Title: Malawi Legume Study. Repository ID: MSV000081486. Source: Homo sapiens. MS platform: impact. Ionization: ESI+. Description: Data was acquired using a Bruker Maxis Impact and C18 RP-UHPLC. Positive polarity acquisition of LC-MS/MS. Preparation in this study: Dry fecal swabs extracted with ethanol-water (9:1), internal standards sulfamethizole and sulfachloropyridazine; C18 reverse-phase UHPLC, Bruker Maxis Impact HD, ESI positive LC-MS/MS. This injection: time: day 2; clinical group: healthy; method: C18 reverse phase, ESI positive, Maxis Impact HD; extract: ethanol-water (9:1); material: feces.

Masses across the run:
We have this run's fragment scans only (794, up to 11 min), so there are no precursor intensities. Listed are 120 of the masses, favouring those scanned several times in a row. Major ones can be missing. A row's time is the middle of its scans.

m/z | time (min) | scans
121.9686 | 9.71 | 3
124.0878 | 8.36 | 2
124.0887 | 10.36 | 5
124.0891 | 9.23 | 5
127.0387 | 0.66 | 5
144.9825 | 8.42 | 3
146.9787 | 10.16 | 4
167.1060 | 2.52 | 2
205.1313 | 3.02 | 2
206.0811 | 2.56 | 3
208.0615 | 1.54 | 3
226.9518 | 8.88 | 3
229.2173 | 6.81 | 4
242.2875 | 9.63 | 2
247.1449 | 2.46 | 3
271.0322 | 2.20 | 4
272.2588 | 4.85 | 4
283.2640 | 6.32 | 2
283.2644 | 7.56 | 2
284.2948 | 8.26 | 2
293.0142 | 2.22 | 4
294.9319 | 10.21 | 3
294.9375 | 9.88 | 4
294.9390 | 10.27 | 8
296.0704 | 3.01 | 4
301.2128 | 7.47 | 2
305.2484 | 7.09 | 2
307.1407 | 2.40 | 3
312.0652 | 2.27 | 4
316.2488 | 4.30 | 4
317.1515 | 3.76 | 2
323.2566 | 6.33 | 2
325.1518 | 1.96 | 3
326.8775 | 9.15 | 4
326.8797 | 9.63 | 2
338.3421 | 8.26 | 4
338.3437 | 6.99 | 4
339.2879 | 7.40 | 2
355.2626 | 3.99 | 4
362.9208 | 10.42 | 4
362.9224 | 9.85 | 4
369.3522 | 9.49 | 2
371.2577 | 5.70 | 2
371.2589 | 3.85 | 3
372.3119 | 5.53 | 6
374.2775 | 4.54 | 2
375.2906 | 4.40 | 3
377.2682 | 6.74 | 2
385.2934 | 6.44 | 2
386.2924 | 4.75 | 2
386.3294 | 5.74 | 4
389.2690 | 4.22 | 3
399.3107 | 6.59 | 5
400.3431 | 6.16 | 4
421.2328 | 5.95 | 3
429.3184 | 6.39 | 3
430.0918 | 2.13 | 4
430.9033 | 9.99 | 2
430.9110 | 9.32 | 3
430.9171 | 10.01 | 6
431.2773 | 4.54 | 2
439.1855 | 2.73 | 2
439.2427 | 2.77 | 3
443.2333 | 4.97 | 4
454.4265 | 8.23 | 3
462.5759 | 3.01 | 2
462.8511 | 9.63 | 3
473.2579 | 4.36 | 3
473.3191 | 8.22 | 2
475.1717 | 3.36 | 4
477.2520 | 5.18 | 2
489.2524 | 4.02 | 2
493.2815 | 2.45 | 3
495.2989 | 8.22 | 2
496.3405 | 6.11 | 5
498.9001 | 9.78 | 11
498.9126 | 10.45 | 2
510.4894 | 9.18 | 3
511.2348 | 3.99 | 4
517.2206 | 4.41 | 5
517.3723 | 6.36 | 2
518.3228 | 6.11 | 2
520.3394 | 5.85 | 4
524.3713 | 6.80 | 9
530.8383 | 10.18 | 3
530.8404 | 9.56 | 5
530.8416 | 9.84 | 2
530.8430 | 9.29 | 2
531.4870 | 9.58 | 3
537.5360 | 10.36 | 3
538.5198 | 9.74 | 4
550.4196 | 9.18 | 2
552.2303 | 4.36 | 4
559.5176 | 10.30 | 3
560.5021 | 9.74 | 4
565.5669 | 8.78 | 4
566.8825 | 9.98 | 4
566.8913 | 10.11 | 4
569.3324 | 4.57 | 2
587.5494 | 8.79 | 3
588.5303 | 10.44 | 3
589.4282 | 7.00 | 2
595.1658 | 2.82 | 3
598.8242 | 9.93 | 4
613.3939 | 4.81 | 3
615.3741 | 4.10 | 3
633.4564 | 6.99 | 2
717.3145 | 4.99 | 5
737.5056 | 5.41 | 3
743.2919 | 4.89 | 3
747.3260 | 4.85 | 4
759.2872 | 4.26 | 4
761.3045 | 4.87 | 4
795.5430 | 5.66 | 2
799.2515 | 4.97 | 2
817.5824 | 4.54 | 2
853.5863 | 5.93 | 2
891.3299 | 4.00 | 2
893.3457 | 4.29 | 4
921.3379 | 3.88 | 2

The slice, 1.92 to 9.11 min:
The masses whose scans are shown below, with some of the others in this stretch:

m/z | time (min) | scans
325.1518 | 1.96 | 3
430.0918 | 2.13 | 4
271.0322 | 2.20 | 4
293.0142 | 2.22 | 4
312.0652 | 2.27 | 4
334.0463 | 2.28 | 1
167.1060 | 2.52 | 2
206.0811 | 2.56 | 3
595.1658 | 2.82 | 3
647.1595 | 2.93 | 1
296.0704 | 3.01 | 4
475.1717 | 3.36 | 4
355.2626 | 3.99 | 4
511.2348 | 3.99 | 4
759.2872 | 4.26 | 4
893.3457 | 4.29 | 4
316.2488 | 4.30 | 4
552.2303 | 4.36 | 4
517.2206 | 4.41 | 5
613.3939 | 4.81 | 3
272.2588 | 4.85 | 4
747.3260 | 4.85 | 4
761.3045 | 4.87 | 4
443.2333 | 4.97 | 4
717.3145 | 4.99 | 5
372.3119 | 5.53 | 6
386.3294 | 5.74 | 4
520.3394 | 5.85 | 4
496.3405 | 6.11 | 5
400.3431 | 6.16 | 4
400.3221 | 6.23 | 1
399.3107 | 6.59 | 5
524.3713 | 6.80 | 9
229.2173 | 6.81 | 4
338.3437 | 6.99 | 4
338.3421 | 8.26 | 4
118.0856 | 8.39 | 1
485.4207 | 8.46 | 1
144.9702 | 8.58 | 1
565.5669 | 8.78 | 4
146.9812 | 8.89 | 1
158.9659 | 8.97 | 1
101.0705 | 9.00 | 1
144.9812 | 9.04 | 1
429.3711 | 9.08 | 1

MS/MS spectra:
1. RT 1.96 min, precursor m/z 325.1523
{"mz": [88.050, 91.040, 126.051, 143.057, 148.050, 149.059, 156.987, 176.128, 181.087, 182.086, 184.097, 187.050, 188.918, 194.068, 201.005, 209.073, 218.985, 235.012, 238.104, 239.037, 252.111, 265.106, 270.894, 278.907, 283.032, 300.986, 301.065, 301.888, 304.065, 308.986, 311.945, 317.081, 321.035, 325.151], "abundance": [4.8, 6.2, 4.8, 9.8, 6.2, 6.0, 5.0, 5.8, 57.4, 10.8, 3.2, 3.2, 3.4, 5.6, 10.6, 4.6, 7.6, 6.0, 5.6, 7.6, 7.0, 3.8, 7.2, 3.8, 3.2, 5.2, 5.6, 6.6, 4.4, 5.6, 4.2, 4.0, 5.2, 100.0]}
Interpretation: Tentative composition C14H21N4O5+. This scan alone may not settle the call.
Peaks: 325.151 = C14H21N4O5+ (precursor); 184.097 = C9H14NO3+ loss of C5H7N3O2; 181.087 = C10H13O3+ loss of C4H8N4O2; 176.128 = C8H18NO3+ loss of C6H3N3O2; 149.059 = C9H9O2+ loss of C5H12N4O3; 148.050 = C7H6N3O+ loss of C7H15NO4; 143.057 = C4H7N4O2+ loss of C10H14O3; 91.040 = C3H7O3+

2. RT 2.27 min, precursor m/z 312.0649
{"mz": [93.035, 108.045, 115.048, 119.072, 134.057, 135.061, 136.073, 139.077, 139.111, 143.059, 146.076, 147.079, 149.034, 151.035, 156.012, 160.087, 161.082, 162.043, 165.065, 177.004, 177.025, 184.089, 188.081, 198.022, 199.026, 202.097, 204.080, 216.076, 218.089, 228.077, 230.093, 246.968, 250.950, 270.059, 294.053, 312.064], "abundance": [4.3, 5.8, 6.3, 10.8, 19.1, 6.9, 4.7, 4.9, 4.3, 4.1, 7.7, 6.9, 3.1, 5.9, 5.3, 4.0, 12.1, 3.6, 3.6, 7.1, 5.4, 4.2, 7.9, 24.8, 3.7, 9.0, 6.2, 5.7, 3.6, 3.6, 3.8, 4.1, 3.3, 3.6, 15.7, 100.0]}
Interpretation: Tentatively N4-acetyl-5-hydroxysulfamethoxazole*, CC(=O)Nc1ccc(S(=O)(=O)Nc2cc(CO)on2)cc1 (C12H13N3O5S, [M+H]+). Likely class: Benzene and substituted derivatives.
Possible structures for C12H13N3O5S [M+H]+ (probability): N4-acetyl-5-hydroxysulfamethoxazole*, CC(=O)Nc1ccc(S(=O)(=O)Nc2cc(CO)on2)cc1: 0.56; COc1cc(NS(=O)(=O)c2ccc(NC(C)=O)cc2)no1 (in silico): 0.06; none of these: 0.38
Peaks: 312.064 = C12H14N3O5S+ (precursor); 294.053 = C12H12N3O4S+ loss of H2O; 230.093 = C12H12N3O2+ loss of H2O3S; 228.077 = C12H10N3O2+; 216.076 = C11H10N3O2+ loss of CH4O3S; 202.097 = C11H12N3O+ loss of CH2O4S; 198.022 = C8H8NO3S+ loss of C4H6N2O2; 188.081 = C10H10N3O+ loss of C2H4O4S; 165.065 = C8H9N2O2+ loss of C4H5NO3S; 160.087 = C9H10N3+ loss of C3H4O5S; 156.012 = C6H6NO2S+ loss of C6H8N2O3; 151.035 = C3H7N2O5+ loss of C9H7NS; 149.034 = C7H5N2O2+ loss of C5H9NO3S; 143.059 = C9H7N2+ loss of C3H7NO5S; 139.077 = C8H11O2+ loss of C4H3N3O3S; 134.057 = C3H8N3O3+ loss of C9H6O2S; 108.045 = C6H6NO+

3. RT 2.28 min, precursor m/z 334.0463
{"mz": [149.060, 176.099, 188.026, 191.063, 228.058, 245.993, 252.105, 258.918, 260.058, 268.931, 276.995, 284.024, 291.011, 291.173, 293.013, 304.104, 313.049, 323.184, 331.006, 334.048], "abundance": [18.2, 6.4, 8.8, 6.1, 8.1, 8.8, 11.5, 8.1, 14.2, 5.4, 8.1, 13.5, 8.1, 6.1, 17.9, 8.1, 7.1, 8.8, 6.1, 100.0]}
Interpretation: Comes out with scan 2, and the two masses fit one molecule, C12H13N3O5S, as [M+H]+ there and [M+Na]+ here. That would make the ion C12H13N3NaO5S+.

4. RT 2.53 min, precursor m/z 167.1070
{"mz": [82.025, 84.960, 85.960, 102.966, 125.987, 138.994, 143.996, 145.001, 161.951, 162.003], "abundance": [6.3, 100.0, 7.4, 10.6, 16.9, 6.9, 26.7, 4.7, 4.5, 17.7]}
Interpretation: Tentative composition C10H15O2+. Much of the strong signal is not assigned to this ion.

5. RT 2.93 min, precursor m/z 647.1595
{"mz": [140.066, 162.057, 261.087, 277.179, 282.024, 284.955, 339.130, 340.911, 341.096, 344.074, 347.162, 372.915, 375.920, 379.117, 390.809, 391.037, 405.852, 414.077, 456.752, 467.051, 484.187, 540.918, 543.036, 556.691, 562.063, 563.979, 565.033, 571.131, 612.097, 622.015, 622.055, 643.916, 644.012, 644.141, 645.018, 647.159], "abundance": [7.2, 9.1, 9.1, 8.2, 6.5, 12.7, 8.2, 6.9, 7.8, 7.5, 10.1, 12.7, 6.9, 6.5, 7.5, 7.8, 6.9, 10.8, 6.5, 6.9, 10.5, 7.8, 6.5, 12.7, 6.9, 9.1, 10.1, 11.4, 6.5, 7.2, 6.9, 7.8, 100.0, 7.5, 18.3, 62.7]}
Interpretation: Tentative composition C28H32NaO16+. Much of the strong signal is not assigned to this ion.

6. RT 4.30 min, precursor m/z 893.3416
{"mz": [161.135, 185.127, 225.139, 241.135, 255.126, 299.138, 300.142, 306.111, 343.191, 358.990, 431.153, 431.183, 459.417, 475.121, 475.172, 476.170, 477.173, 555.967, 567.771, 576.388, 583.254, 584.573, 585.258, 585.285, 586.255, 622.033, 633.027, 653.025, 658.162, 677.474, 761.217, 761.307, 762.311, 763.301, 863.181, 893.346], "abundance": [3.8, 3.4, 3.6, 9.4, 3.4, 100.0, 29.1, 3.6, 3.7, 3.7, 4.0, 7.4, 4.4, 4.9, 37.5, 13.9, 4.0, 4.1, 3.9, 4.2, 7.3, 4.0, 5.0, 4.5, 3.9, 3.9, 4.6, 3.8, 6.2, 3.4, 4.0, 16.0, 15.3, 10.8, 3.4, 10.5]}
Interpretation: Ion C44H53N4O16+, likely [M+H]+ of C44H52N4O16; structure open.
Possible structures for C44H52N4O16 [M+H]+ (probability): C=CC1=C(C)C(=Cc2c(C)c(CCC(=O)O)c(Cc3[nH]c(C=C4NC(=O)C(C)=C4C=C)c(C)c3CCC(=O)OC3OCC(O)C(O)C3O)n2C2OC(C(=O)O)C(O)C(O)C2O)NC1=O (in silico): 0.04; C=CC1=C(C)C(=Cc2[nH]c(Cc3[nH]c(C=C4NC(=O)C(C)=C4C=C)c(C)c3CCC(=O)OC3OCC(O)C(O)C3O)c(CCC(=O)OC3OC(C(=O)O)C(O)C(O)C3O)c2C)NC1=O (in silico): 0.03; C=CC1=C(C)C(=Cc2c(C)c(CCC(=O)O)c(Cc3[nH]c(C=C4NC(=O)C(C)=C4C=C)c(C)c3CCC(=O)OC3OC(C(=O)O)C(O)C(O)C3O)n2C2OC(CO)C(O)C2O)NC1=O (in silico): 0.03; none of these: 0.90
Peaks: 893.346 = C44H53N4O16+ (precursor); 761.307 = C39H45N4O12+ loss of C5H8O4; 761.217 = C38H37N2O15+ loss of C6H16N2O; 658.162 = C33H28N3O12+; 576.388 = C40H50NO2+; 299.138 = C17H19N2O3+; 241.135 = C15H17N2O+

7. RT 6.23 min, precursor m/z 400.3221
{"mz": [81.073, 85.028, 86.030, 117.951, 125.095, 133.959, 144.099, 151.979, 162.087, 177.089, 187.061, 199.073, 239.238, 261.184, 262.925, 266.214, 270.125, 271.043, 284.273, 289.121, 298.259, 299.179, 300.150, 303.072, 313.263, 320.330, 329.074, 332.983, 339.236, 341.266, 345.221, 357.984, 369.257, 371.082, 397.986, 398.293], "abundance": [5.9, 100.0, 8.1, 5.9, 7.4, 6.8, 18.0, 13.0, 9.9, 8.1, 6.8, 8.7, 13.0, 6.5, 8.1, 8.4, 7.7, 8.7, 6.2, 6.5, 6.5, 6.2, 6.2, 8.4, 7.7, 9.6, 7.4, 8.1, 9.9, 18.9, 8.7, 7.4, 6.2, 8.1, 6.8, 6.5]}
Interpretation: Tentative composition C26H42NO2+.
Peaks: 266.214 = C16H28NO2+ loss of C10H14; 261.184 = C17H25O2+ loss of C9H17N; 239.238 = C16H31O+ loss of C10H11NO; 125.095 = C8H13O+; 85.028 = C4H5O2+

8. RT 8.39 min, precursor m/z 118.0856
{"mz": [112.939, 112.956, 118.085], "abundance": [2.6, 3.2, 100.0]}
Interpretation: Tentative composition C5H12NO2+. This scan alone may not settle the call.

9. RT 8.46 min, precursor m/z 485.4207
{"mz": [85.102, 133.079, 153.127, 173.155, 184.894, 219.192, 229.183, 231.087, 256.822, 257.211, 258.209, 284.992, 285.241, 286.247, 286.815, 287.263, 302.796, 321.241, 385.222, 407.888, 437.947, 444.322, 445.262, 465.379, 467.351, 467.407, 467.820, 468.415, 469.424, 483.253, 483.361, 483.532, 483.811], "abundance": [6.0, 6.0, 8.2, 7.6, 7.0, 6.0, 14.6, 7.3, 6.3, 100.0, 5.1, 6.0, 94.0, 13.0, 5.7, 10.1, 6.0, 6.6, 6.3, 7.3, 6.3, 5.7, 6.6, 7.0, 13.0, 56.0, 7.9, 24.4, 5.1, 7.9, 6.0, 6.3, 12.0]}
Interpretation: Ion C29H57O5+, likely [M+H]+ of C29H56O5; structure open. Likely class: Glycerolipids.
Peaks: 467.407 = C29H55O4+ loss of H2O; 285.241 = C17H33O3+; 257.211 = C15H29O3+; 153.127 = C10H17O+; 85.102 = C6H13+

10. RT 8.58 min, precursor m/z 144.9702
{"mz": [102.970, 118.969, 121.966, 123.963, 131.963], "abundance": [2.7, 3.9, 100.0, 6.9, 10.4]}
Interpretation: Reads as inorganic or metal-containing ion.

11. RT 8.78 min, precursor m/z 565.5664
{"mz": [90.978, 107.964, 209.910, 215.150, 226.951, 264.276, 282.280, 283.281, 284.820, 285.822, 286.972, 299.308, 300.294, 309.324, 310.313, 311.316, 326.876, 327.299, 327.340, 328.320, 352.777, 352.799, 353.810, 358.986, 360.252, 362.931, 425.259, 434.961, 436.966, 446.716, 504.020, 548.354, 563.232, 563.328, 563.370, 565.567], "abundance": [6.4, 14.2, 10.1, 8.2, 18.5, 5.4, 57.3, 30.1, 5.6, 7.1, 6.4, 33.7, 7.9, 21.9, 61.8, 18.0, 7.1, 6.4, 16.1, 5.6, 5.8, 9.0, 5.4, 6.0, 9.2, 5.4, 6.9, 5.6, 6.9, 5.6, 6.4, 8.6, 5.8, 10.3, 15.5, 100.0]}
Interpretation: Tentative composition C36H73N2O2+.

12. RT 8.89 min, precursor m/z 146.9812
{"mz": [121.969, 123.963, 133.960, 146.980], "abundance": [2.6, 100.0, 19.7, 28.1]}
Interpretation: Reads as inorganic or metal-containing ion.

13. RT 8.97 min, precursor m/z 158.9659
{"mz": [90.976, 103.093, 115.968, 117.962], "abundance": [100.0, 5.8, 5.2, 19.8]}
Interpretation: Reads as salt cluster ion. This scan alone may not settle the call.

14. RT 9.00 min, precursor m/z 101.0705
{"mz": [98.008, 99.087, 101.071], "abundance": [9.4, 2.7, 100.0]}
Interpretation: Tentative composition C4H9N2O+. This scan alone may not settle the call.

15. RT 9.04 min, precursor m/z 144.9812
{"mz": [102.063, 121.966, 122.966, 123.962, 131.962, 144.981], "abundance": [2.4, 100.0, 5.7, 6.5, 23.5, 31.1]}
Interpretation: Reads as inorganic or metal-containing ion.

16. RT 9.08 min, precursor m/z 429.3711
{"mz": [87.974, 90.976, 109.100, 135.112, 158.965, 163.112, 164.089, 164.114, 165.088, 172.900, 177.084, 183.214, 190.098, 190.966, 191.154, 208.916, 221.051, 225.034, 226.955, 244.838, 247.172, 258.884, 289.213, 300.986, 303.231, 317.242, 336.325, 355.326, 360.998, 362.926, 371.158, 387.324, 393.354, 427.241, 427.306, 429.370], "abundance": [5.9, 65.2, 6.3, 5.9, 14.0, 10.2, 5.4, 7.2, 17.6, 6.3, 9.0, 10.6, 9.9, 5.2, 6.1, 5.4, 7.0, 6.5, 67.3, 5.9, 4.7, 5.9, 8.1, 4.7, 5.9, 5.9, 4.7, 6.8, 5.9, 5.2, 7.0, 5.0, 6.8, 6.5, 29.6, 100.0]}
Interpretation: Composition C29H49O2+; not identified further. This scan alone may not settle the call. Much of the strong signal is not assigned to this ion.

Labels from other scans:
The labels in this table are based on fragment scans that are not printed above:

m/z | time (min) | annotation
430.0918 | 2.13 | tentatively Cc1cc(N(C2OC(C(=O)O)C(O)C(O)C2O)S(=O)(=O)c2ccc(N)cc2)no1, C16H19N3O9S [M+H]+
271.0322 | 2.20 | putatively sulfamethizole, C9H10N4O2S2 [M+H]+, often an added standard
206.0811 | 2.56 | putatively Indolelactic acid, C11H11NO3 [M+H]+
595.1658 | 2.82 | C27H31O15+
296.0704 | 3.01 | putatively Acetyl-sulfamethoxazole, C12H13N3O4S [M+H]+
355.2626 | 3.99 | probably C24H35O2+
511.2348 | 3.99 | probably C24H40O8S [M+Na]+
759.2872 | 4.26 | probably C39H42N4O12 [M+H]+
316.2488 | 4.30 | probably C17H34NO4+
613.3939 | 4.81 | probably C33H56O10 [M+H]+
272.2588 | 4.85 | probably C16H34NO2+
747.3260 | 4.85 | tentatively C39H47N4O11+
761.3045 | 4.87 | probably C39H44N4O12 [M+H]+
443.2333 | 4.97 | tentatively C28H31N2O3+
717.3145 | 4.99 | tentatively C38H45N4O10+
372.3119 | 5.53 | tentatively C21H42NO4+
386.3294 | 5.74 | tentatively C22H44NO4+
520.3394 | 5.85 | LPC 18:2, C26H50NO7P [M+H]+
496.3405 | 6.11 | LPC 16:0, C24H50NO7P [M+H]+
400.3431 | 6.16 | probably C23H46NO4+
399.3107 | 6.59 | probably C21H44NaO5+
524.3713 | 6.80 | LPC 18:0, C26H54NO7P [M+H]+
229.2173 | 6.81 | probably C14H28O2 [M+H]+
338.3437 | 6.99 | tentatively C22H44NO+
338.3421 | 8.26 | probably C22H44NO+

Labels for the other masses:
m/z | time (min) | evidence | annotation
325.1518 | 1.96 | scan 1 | tentatively C14H21N4O5+
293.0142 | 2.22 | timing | probably [M+Na]+ of the molecule that gives 271.0322 (putatively sulfamethizole), often an added standard
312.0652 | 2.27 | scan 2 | probably C12H13N3O5S [M+H]+
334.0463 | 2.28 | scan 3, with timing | probably [M+Na]+ of the molecule that gives 312.0652 (C12H13N3O5S)
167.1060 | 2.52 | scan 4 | tentatively C10H15O2+ (the spectrum may be mixed)
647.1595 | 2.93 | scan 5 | tentatively C28H32NaO16+ (the spectrum may be mixed)
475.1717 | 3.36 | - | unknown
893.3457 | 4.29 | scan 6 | probably C44H52N4O16 [M+H]+
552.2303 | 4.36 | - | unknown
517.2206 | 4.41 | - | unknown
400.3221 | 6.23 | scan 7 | tentatively C26H42NO2+
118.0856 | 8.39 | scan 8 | tentatively C5H12NO2+
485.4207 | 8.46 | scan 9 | probably C29H56O5 [M+H]+
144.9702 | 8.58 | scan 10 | probably an inorganic or metal-containing ion
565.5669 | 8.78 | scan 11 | tentatively C36H73N2O2+
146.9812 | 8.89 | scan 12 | probably an inorganic or metal-containing ion
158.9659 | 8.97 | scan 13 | probably a salt cluster ion
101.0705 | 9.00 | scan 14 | tentatively C4H9N2O+
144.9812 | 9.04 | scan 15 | probably an inorganic or metal-containing ion
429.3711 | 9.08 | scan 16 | probably C29H49O2+ (the spectrum may be mixed)

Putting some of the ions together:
- At 2.20 min, 2 masses probably come from one molecule, putatively sulfamethizole (C9H10N4O2S2), often an added standard: 271.0322 [M+H]+ and 293.0142 [M+Na]+.
- At 2.27 min, 2 masses probably come from one molecule, C12H13N3O5S: 312.0652 [M+H]+ and 334.0463 [M+Na]+.